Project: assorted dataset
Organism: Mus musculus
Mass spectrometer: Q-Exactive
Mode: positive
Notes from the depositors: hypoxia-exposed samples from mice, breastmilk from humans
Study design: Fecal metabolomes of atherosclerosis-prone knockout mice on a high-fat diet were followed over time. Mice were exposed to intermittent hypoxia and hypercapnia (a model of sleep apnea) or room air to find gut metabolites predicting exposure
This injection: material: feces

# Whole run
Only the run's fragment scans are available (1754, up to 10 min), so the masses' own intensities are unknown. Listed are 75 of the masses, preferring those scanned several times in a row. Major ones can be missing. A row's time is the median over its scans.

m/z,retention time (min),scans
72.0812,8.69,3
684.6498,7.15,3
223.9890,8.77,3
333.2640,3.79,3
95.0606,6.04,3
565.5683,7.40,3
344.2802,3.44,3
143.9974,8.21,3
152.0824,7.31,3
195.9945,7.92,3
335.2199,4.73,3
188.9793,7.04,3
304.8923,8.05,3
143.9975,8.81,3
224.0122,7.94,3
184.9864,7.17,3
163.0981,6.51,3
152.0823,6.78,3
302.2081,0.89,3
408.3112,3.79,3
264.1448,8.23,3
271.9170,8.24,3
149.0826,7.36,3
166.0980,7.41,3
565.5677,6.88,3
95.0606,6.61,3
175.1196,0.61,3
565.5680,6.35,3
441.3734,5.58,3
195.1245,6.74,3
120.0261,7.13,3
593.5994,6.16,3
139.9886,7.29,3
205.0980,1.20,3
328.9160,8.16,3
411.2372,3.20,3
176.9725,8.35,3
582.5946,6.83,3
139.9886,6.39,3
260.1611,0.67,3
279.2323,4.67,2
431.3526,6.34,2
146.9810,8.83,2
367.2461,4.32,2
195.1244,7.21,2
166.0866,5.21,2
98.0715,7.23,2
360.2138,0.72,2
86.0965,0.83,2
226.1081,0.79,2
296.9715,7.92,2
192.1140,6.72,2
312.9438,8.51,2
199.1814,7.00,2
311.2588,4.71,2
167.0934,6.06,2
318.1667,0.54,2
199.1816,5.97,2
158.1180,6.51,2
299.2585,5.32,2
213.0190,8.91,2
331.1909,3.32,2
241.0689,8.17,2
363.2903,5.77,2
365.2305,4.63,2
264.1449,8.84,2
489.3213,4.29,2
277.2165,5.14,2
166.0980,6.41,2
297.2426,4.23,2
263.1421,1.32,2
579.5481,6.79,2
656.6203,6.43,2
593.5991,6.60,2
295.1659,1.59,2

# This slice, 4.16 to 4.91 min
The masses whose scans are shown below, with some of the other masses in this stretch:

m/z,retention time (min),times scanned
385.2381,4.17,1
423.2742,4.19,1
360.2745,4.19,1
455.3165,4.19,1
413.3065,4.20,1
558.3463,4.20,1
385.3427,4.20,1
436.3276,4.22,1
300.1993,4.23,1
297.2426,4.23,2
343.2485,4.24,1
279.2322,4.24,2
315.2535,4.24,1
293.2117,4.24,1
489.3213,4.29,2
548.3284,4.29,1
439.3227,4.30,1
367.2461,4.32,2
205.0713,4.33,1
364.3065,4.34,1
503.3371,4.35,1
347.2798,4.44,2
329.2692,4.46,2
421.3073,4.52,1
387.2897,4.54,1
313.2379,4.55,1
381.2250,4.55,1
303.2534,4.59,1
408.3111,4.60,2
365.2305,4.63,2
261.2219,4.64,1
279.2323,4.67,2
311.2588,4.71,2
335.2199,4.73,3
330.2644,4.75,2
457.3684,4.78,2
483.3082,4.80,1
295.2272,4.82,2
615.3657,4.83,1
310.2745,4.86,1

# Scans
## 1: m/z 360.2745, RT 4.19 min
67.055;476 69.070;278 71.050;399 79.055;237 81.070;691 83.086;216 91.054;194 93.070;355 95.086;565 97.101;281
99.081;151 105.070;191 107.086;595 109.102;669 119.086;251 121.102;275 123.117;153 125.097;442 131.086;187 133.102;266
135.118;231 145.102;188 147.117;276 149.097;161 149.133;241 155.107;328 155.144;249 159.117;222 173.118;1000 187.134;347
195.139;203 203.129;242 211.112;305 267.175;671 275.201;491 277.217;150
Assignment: C19H38NO5+; most likely C19H34O5 as [M+NH4]+. No structure assigned.
Fragment ions: 277.217 C18H29O2+ | 275.201 C18H27O2+ | 203.129 C10H19O4+ loss of C9H19NO | 195.139 C12H19O2+ | 187.134 C10H19O3+ loss of C9H19NO2 | 173.118 C9H17O3+ loss of C10H21NO2 | 159.117 C12H15+ | 155.144 C10H19O+ | 155.107 C9H15O2+ | 149.133 C11H17+ | 149.097 C10H13O+ | 147.117 C11H15+ | 145.102 C11H13+ | 135.118 C10H15+ | 133.102 C10H13+ | 131.086 C10H11+ | 125.097 C8H13O+ | 123.117 C9H15+ | 121.102 C9H13+ | 119.086 C9H11+ | 109.102 C8H13+ | 107.086 C8H11+ | 105.070 C8H9+ | 99.081 C6H11O+ | 97.101 C7H13+ | 95.086 C7H11+ | 93.070 C7H9+ | 91.054 C7H7+ | 83.086 C6H11+ | 81.070 C6H9+ | 79.055 C6H7+ | 71.050 C4H7O+ | 69.070 C5H9+ | 67.055 C5H7+

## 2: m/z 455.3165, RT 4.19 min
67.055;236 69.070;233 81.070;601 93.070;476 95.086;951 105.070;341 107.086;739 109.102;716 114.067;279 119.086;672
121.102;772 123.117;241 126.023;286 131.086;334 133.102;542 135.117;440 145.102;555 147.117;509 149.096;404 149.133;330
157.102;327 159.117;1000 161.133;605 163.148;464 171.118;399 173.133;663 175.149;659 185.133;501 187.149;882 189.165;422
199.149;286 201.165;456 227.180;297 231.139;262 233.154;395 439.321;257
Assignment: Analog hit: enoxolone | CC1(C(=O)O)CCC2(C)CCC3(C)C(=CC(=O)C4C5(C)CCC(O)C(C)(C)C5CCC43C)C2C1 | [M+H-H2O]+ | delta +1.9793 | +O -CH2. Ion formula C29H43O4+. The scaffold is a hypothesis.
Fragment ions: 201.165 C15H21+ | 199.149 C15H19+ | 189.165 C14H21+ | 187.149 C14H19+ | 185.133 C14H17+ | 175.149 C13H19+ | 173.133 C13H17+ | 171.118 C13H15+ | 163.148 C12H19+ | 161.133 C12H17+ | 159.117 C12H15+ | 157.102 C12H13+ | 149.133 C11H17+ | 149.096 C10H13O+ | 147.117 C11H15+ | 145.102 C11H13+ | 135.117 C10H15+ | 133.102 C10H13+ | 131.086 C10H11+ | 123.117 C9H15+ | 121.102 C9H13+ | 119.086 C9H11+ | 109.102 C8H13+ | 107.086 C8H11+ | 105.070 C8H9+ | 95.086 C7H11+ | 93.070 C7H9+ | 81.070 C6H9+ | 69.070 C5H9+ | 67.055 C5H7+

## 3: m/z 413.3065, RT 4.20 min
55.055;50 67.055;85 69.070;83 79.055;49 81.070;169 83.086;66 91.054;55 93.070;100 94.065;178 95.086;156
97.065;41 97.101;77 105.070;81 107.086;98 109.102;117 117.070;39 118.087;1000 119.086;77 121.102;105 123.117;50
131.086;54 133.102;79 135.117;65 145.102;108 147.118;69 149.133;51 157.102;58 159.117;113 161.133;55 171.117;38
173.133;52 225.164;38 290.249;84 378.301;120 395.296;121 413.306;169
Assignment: Composition C27H41O3+; not identified further. Much of the strong signal is not assigned to this ion.

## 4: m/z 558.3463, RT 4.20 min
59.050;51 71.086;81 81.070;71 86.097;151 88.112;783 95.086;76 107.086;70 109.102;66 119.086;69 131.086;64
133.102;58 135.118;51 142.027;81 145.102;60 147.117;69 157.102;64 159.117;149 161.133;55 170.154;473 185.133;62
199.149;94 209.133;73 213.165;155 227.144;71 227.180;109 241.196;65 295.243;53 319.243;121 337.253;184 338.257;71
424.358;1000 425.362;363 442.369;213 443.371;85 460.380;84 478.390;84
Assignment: C29H52NO7S+; most likely C29H51NO7S as [M+H]+. No structure assigned.

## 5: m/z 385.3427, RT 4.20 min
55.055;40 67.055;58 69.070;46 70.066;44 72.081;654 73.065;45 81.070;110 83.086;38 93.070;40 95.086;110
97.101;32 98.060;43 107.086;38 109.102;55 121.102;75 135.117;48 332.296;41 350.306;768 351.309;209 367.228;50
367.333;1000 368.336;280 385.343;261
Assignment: C22H45N2O3+; most likely C22H44N2O3 as [M+H]+. No structure assigned.
Fragment ions: 385.343 C22H45N2O3+ (precursor) | 367.333 C22H43N2O2+ loss of H2O | 350.306 C22H40NO2+ loss of H2O + NH3 | 332.296 C22H38NO+ loss of 2 H2O + NH3 | 135.117 C10H15+ | 121.102 C9H13+ | 109.102 C8H13+ | 98.060 C5H8NO+ | 95.086 C7H11+ | 93.070 C7H9+ | 81.070 C6H9+ | 73.065 C4H9O+ | 72.081 C4H10N+ | 70.066 C4H8N+ | 69.070 C5H9+ | 67.055 C5H7+

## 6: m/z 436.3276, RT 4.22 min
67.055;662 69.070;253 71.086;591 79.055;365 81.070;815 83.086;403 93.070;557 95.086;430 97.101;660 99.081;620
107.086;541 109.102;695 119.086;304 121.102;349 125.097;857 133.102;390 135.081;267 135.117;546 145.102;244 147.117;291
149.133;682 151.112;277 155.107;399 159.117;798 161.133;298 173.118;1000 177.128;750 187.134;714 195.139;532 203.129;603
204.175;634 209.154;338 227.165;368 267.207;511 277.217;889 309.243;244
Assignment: Composition C22H46NO7+; not identified further.
Fragment ions: 309.243 C19H33O3+ | 227.165 C13H23O3+ | 209.154 C13H21O2+ | 204.175 C14H22N+ | 203.129 C10H19O4+ | 195.139 C12H19O2+ | 187.134 C10H19O3+ | 177.128 C12H17O+ | 173.118 C9H17O3+ | 161.133 C12H17+ | 159.117 C12H15+ | 155.107 C9H15O2+ | 151.112 C10H15O+ | 149.133 C11H17+ | 147.117 C11H15+ | 145.102 C11H13+ | 135.117 C10H15+ | 135.081 C9H11O+ | 133.102 C10H13+ | 125.097 C8H13O+ | 121.102 C9H13+ | 119.086 C9H11+ | 109.102 C8H13+ | 107.086 C8H11+ | 99.081 C6H11O+ | 97.101 C7H13+ | 95.086 C7H11+ | 93.070 C7H9+ | 83.086 C6H11+ | 81.070 C6H9+ | 79.055 C6H7+ | 71.086 C5H11+ | 69.070 C5H9+ | 67.055 C5H7+

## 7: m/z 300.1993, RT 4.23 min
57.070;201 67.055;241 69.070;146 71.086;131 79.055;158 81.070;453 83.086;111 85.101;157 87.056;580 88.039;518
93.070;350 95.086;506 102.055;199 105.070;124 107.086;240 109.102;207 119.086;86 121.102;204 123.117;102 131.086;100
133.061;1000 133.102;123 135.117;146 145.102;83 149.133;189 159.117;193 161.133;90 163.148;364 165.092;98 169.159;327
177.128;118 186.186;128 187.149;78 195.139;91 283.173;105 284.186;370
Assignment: Composition C16H30NO2S+; not identified further. This scan alone may not settle the call.
Fragment ions: 283.173 C16H27O2S+ loss of NH3 | 195.139 C12H19O2+ loss of C4H11NS | 187.149 C14H19+ | 186.186 C11H24NO+ loss of C5H6OS | 177.128 C12H17O+ | 169.159 C11H21O+ loss of C5H9NOS | 165.092 C10H13O2+ | 163.148 C12H19+ loss of C4H11NO2S | 161.133 C12H17+ | 159.117 C12H15+ | 149.133 C11H17+ loss of C5H13NO2S | 145.102 C11H13+ | 135.117 C10H15+ loss of C6H15NO2S | 133.102 C10H13+ | 131.086 C10H11+ | 123.117 C9H15+ loss of C7H15NO2S | 121.102 C9H13+ loss of C7H17NO2S | 119.086 C9H11+ | 109.102 C8H13+ loss of C8H17NO2S | 107.086 C8H11+ loss of C8H19NO2S | 105.070 C8H9+ | 102.055 C4H8NO2+ loss of C12H22S | 95.086 C7H11+ | 93.070 C7H9+ | 88.039 C3H6NO2+ | 85.101 C6H13+ | 83.086 C6H11+ | 81.070 C6H9+ | 79.055 C6H7+ | 71.086 C5H11+ | 69.070 C5H9+ | 67.055 C5H7+ | 57.070 C4H9+

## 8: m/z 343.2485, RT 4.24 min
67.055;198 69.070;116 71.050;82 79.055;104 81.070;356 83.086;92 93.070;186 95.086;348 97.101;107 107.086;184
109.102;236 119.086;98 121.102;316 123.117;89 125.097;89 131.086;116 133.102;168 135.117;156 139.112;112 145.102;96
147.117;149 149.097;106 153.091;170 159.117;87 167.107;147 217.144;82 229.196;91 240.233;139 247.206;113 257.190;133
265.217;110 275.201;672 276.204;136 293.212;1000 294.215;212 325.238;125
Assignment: Appears at about the same time as scan 1, and together they fit one molecule, C19H34O5, as [M+NH4]+ there and [M+H]+ here. So this ion is probably C19H35O5+.
Fragment ions: 325.238 C19H33O4+ loss of H2O | 293.212 C18H29O3+ | 275.201 C18H27O2+ | 265.217 C17H29O2+ loss of C2H6O3 | 257.190 C18H25O+ | 247.206 C17H27O+ | 167.107 C10H15O2+ loss of C9H20O3 | 159.117 C12H15+ | 153.091 C9H13O2+ loss of C10H22O3 | 149.097 C10H13O+ | 147.117 C11H15+ | 145.102 C11H13+ | 139.112 C9H15O+ | 135.117 C10H15+ | 133.102 C10H13+ | 131.086 C10H11+ | 125.097 C8H13O+ | 123.117 C9H15+ | 121.102 C9H13+ | 119.086 C9H11+ | 109.102 C8H13+ | 107.086 C8H11+ | 95.086 C7H11+ | 93.070 C7H9+ | 83.086 C6H11+ | 81.070 C6H9+ | 79.055 C6H7+ | 71.050 C4H7O+ | 69.070 C5H9+ | 67.055 C5H7+

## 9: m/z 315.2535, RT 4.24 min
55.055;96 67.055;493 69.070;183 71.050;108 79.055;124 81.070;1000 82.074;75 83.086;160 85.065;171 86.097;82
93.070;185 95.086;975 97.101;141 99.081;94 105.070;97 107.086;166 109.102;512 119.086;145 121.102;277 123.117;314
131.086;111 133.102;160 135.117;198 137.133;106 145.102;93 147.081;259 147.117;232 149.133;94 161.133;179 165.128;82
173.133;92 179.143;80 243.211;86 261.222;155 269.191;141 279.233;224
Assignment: C18H35O4+; most likely C18H34O4 as [M+H]+. No structure assigned.
Fragment ions: 279.233 C18H31O2+ loss of 2 H2O | 261.222 C18H29O+ loss of 3 H2O | 243.211 C18H27+ | 173.133 C13H17+ | 165.128 C11H17O+ | 161.133 C12H17+ | 149.133 C11H17+ | 147.117 C11H15+ | 147.081 C10H11O+ | 145.102 C11H13+ | 137.133 C10H17+ loss of C8H18O4 | 135.117 C10H15+ | 133.102 C10H13+ | 131.086 C10H11+ | 123.117 C9H15+ loss of C9H20O4 | 121.102 C9H13+ | 119.086 C9H11+ | 109.102 C8H13+ | 107.086 C8H11+ | 105.070 C8H9+ | 99.081 C6H11O+ | 97.101 C7H13+ | 95.086 C7H11+ | 93.070 C7H9+ | 85.065 C5H9O+ | 83.086 C6H11+ | 81.070 C6H9+ | 79.055 C6H7+ | 71.050 C4H7O+ | 69.070 C5H9+ | 67.055 C5H7+ | 55.055 C4H7+
Chance of each structure for C18H34O4 [M+H]+: 18-hydroxy-(9,10)-epoxy-octadecanoate, O=C(O)CCCCCCCC1OC1CCCCCCCCO (0.10) | not listed (0.90)

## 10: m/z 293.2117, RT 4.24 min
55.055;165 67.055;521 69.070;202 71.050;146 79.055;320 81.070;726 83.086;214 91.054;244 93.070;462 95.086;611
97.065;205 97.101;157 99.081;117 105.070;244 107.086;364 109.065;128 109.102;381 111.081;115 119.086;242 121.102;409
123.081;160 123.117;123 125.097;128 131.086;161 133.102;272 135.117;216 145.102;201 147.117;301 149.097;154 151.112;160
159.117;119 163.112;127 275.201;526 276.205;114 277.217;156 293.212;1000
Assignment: Composition C18H29O3+; not identified further. Class: Fatty Acyls.
Fragment ions: 293.212 C18H29O3+ (precursor) | 275.201 C18H27O2+ loss of H2O | 163.112 C11H15O+ loss of C7H14O2 | 159.117 C12H15+ loss of C6H14O3 | 151.112 C10H15O+ loss of C8H14O2 | 149.097 C10H13O+ loss of C8H16O2 | 147.117 C11H15+ loss of C7H14O3 | 145.102 C11H13+ loss of C7H16O3 | 135.117 C10H15+ loss of C8H14O3 | 133.102 C10H13+ loss of C8H16O3 | 131.086 C10H11+ loss of C8H18O3 | 125.097 C8H13O+ loss of C10H16O2 | 123.117 C9H15+ loss of C9H14O3 | 123.081 C8H11O+ loss of C10H18O2 | 121.102 C9H13+ loss of C9H16O3 | 119.086 C9H11+ loss of C9H18O3 | 111.081 C7H11O+ loss of C11H18O2 | 109.102 C8H13+ loss of C10H16O3 | 109.065 C7H9O+ loss of C11H20O2 | 107.086 C8H11+ loss of C10H18O3 | 105.070 C8H9+ loss of C10H20O3 | 99.081 C6H11O+ loss of C12H18O2 | 97.101 C7H13+ loss of C11H16O3 | 97.065 C6H9O+ loss of C12H20O2 | 95.086 C7H11+ loss of C11H18O3 | 93.070 C7H9+ | 91.054 C7H7+ | 83.086 C6H11+ | 81.070 C6H9+ | 79.055 C6H7+ | 71.050 C4H7O+ | 69.070 C5H9+ | 67.055 C5H7+ | 55.055 C4H7+

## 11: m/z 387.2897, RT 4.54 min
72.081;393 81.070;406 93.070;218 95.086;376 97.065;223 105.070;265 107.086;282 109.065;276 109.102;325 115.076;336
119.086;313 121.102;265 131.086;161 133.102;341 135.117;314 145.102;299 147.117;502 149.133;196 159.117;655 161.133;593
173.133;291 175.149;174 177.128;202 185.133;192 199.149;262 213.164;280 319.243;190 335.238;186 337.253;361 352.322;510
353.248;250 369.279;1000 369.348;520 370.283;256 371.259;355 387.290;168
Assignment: [M+H-2H2O]+ of C25H42O5; probably COC(=O)CCC(C)C1CCC2C3C(O)C(O)C4CC(O)CCC4(C)C3CCC12C or a near isomer.
Fragment ions: 387.290 C25H39O3+ (precursor) | 371.259 C24H35O3+ loss of CH4 | 369.279 C25H37O2+ loss of H2O | 353.248 C24H33O2+ | 337.253 C24H33O+ | 335.238 C24H31O+ | 319.243 C24H31+ | 213.164 C16H21+ loss of C9H18O3 | 199.149 C15H19+ loss of C10H20O3 | 185.133 C14H17+ | 177.128 C12H17O+ | 175.149 C13H19+ | 173.133 C13H17+ | 161.133 C12H17+ | 159.117 C12H15+ | 149.133 C11H17+ | 147.117 C11H15+ | 145.102 C11H13+ | 135.117 C10H15+ | 133.102 C10H13+ | 131.086 C10H11+ | 121.102 C9H13+ | 119.086 C9H11+ | 115.076 C6H11O2+ | 109.102 C8H13+ | 109.065 C7H9O+ | 107.086 C8H11+ | 105.070 C8H9+ | 97.065 C6H9O+ | 95.086 C7H11+ | 93.070 C7H9+ | 81.070 C6H9+
Chance of each structure: COC(=O)CCC(C)C1CCC2C3C(O)C(O)C4CC(O)CCC4(C)C3CCC12C as [M+H-2H2O]+ (0.22) | COC(=O)CCC(C)C1CCC2C3C(O)CC4(O)CC(O)CCC4(C)C3CCC12C as [M+H-2H2O]+ (0.08) | COC(=O)CCC(C)C1CCC2C3CC(=O)C4CC(O)CCC4(C)C3CCC12C as [M+H-H2O]+ (0.04) | not listed (0.66)

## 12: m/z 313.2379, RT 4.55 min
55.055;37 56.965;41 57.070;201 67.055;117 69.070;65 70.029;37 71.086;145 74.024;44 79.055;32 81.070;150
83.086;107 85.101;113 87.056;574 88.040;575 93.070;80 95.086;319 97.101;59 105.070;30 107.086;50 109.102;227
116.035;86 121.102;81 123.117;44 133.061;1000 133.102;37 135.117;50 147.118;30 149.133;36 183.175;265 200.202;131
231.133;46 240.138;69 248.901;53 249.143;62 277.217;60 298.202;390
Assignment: Tentative composition C18H33O4+. Much of the strong signal is not assigned to this ion.

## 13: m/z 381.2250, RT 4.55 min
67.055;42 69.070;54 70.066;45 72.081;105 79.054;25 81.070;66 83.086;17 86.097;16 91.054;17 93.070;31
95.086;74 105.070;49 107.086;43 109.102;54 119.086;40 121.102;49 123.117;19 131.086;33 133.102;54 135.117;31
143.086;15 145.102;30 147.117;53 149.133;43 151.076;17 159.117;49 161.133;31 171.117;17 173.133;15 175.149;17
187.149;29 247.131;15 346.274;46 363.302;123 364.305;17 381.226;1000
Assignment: Fragments with one fitting formula: 173.133 C13H17+, 171.117 C13H15+, 161.133 C12H17+, 159.117 C12H15+, 149.133 C11H17+, 147.117 C11H15+, 145.102 C11H13+, 143.086 C11H11+, 135.117 C10H15+, 133.102 C10H13+, 131.086 C10H11+, 123.117 C9H15+, 121.102 C9H13+, 119.086 C9H11+, 109.102 C8H13+, 107.086 C8H11+, 105.070 C8H9+, 95.086 C7H11+, 93.070 C7H9+, 91.054 C7H7+, 86.097 C5H12N+, 83.086 C6H11+, 81.070 C6H9+, 79.054 C6H7+, 72.081 C4H10N+, 70.066 C4H8N+, 69.070 C5H9+, 67.055 C5H7+.

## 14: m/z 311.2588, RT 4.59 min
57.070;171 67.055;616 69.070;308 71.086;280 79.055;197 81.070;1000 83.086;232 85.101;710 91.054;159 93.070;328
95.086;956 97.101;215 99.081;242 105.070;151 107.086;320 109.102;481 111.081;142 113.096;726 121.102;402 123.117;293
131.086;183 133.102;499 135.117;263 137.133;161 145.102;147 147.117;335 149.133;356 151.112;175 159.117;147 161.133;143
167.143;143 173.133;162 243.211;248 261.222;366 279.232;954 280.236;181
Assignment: A weak lead: FA 18:2;O methyl ester, C19H34O3, [M+H]+.
Fragment ions: 279.232 C18H31O2+ loss of CH4O | 261.222 C18H29O+ | 243.211 C18H27+ | 167.143 C11H19O+ loss of C8H16O2 | 161.133 C12H17+ | 159.117 C12H15+ | 151.112 C10H15O+ loss of C9H20O2 | 149.133 C11H17+ loss of C8H18O3 | 147.117 C11H15+ | 145.102 C11H13+ | 137.133 C10H17+ loss of C9H18O3 | 135.117 C10H15+ loss of C9H20O3 | 133.102 C10H13+ | 131.086 C10H11+ | 123.117 C9H15+ loss of C10H20O3 | 121.102 C9H13+ loss of C10H22O3 | 113.096 C7H13O+ loss of C12H22O2 | 111.081 C7H11O+ | 109.102 C8H13+ | 107.086 C8H11+ | 105.070 C8H9+ | 99.081 C6H11O+ | 97.101 C7H13+ | 95.086 C7H11+ | 93.070 C7H9+ | 91.054 C7H7+ | 85.101 C6H13+ | 83.086 C6H11+ | 81.070 C6H9+ | 79.055 C6H7+ | 71.086 C5H11+ | 69.070 C5H9+ | 67.055 C5H7+ | 57.070 C4H9+

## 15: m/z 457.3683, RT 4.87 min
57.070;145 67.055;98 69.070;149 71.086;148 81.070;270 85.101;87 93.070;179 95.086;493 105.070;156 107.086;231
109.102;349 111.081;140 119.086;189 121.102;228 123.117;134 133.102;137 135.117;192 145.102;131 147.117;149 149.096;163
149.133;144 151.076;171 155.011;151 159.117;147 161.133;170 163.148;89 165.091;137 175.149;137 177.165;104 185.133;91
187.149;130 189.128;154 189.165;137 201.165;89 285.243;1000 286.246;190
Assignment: Composition C30H49O3+; not identified further.
Fragment ions: 285.243 C17H33O3+ loss of C13H16 | 201.165 C15H21+ | 189.165 C14H21+ | 189.128 C13H17O+ | 187.149 C14H19+ | 185.133 C14H17+ | 177.165 C13H21+ | 175.149 C13H19+ | 165.091 C10H13O2+ | 163.148 C12H19+ | 161.133 C12H17+ | 159.117 C12H15+ | 151.076 C9H11O2+ | 149.133 C11H17+ | 149.096 C10H13O+ | 147.117 C11H15+ | 145.102 C11H13+ | 135.117 C10H15+ | 133.102 C10H13+ | 123.117 C9H15+ | 121.102 C9H13+ | 119.086 C9H11+ | 111.081 C7H11O+ | 109.102 C8H13+ | 107.086 C8H11+ | 105.070 C8H9+ | 95.086 C7H11+ | 93.070 C7H9+ | 85.101 C6H13+ | 81.070 C6H9+ | 71.086 C5H11+ | 69.070 C5H9+ | 67.055 C5H7+ | 57.070 C4H9+
Chance of each structure for C30H48O3 [M+H]+: Katonic acid, CC1(C(=O)O)CCC2(C)CCC3(C)C(=CCC4C5(C)CCC(O)C(C)(C)C5CCC43C)C2C1 (0.06) | Betulinic Acid, C=C(C)C1CCC2(C(=O)O)CCC3(C)C(CCC4C5(C)CCC(O)C(C)(C)C5CCC43C)C12 (0.03) | Oleanolic acid, CC1(C)CCC2(C(=O)O)CCC3(C)C(=CCC4C5(C)CCC(O)C(C)(C)C5CCC43C)C2C1 (0.03) | CC1CCC2(C=O)CCC3(C)C(=CCC4C5(C)CC(O)C(O)C(C)(C)C5CCC43C)C2C1C (0.03) | not listed (0.85)

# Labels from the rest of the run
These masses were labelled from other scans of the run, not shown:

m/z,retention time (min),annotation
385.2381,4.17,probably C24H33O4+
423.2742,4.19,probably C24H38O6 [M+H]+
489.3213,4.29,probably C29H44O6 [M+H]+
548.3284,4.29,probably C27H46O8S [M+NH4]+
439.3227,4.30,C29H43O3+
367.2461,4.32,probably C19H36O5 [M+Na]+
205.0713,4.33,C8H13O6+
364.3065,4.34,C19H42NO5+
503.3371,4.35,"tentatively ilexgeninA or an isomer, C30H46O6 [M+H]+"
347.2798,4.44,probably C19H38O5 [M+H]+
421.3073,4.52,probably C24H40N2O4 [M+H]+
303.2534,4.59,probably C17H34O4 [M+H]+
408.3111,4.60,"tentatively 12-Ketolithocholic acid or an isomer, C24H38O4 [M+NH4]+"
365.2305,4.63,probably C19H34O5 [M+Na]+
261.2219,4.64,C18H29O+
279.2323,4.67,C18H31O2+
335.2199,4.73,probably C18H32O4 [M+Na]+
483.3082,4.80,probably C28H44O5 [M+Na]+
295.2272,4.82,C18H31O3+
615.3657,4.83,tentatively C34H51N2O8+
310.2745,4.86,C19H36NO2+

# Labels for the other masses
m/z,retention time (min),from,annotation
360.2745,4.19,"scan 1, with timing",probably [M+NH4]+ of the molecule that gives 343.2485 (C19H34O5)
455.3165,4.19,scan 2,C29H43O4+
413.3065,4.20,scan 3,probably C27H41O3+ (the spectrum may be mixed)
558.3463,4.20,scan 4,probably C29H51NO7S [M+H]+
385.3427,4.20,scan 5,probably C22H44N2O3 [M+H]+
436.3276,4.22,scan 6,C22H46NO7+
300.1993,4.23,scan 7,probably C16H30NO2S+
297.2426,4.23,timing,probably [M+H-H2O]+ of the molecule that gives 315.2535 (C18H34O4)
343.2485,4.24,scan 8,probably C19H34O5 [M+H]+
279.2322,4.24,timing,probably [M+H-2H2O]+ of the molecule that gives 315.2535 (C18H34O4)
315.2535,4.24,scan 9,probably C18H34O4 [M+H]+
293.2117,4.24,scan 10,C18H29O3+
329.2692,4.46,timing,probably [M+H-H2O]+ of the molecule that gives 347.2798 (C19H38O5)
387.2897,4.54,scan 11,"likely COC(=O)CCC(C)C1CCC2C3C(O)C(O)C4CC(O)CCC4(C)C3CCC12C or an isomer, C25H42O5 [M+H-2H2O]+"
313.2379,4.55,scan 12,tentatively C18H33O4+ (the spectrum may be mixed)
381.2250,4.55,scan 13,no label
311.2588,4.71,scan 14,"tentatively FA 18:2;O methyl ester, C19H34O3 [M+H]+"
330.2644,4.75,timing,probably [M+NH4]+ of the molecule that gives 335.2199 (C18H32O4)
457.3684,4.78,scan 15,C30H49O3+

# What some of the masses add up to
- At 4.24 min, 2 masses probably come from one molecule, C19H34O5: 343.2485 [M+H]+ and 360.2745 [M+NH4]+.
- At 4.24 min, 3 masses probably come from one molecule, C18H34O4: 315.2535 [M+H]+, 297.2426 [M+H-H2O]+ and 279.2322 [M+H-2H2O]+.
- At 4.44 min, 2 masses probably come from one molecule, C19H38O5: 347.2798 [M+H]+ and 329.2692 [M+H-H2O]+.
- At 4.73 min, 2 masses probably come from one molecule, C18H32O4: 335.2199 [M+Na]+ and 330.2644 [M+NH4]+.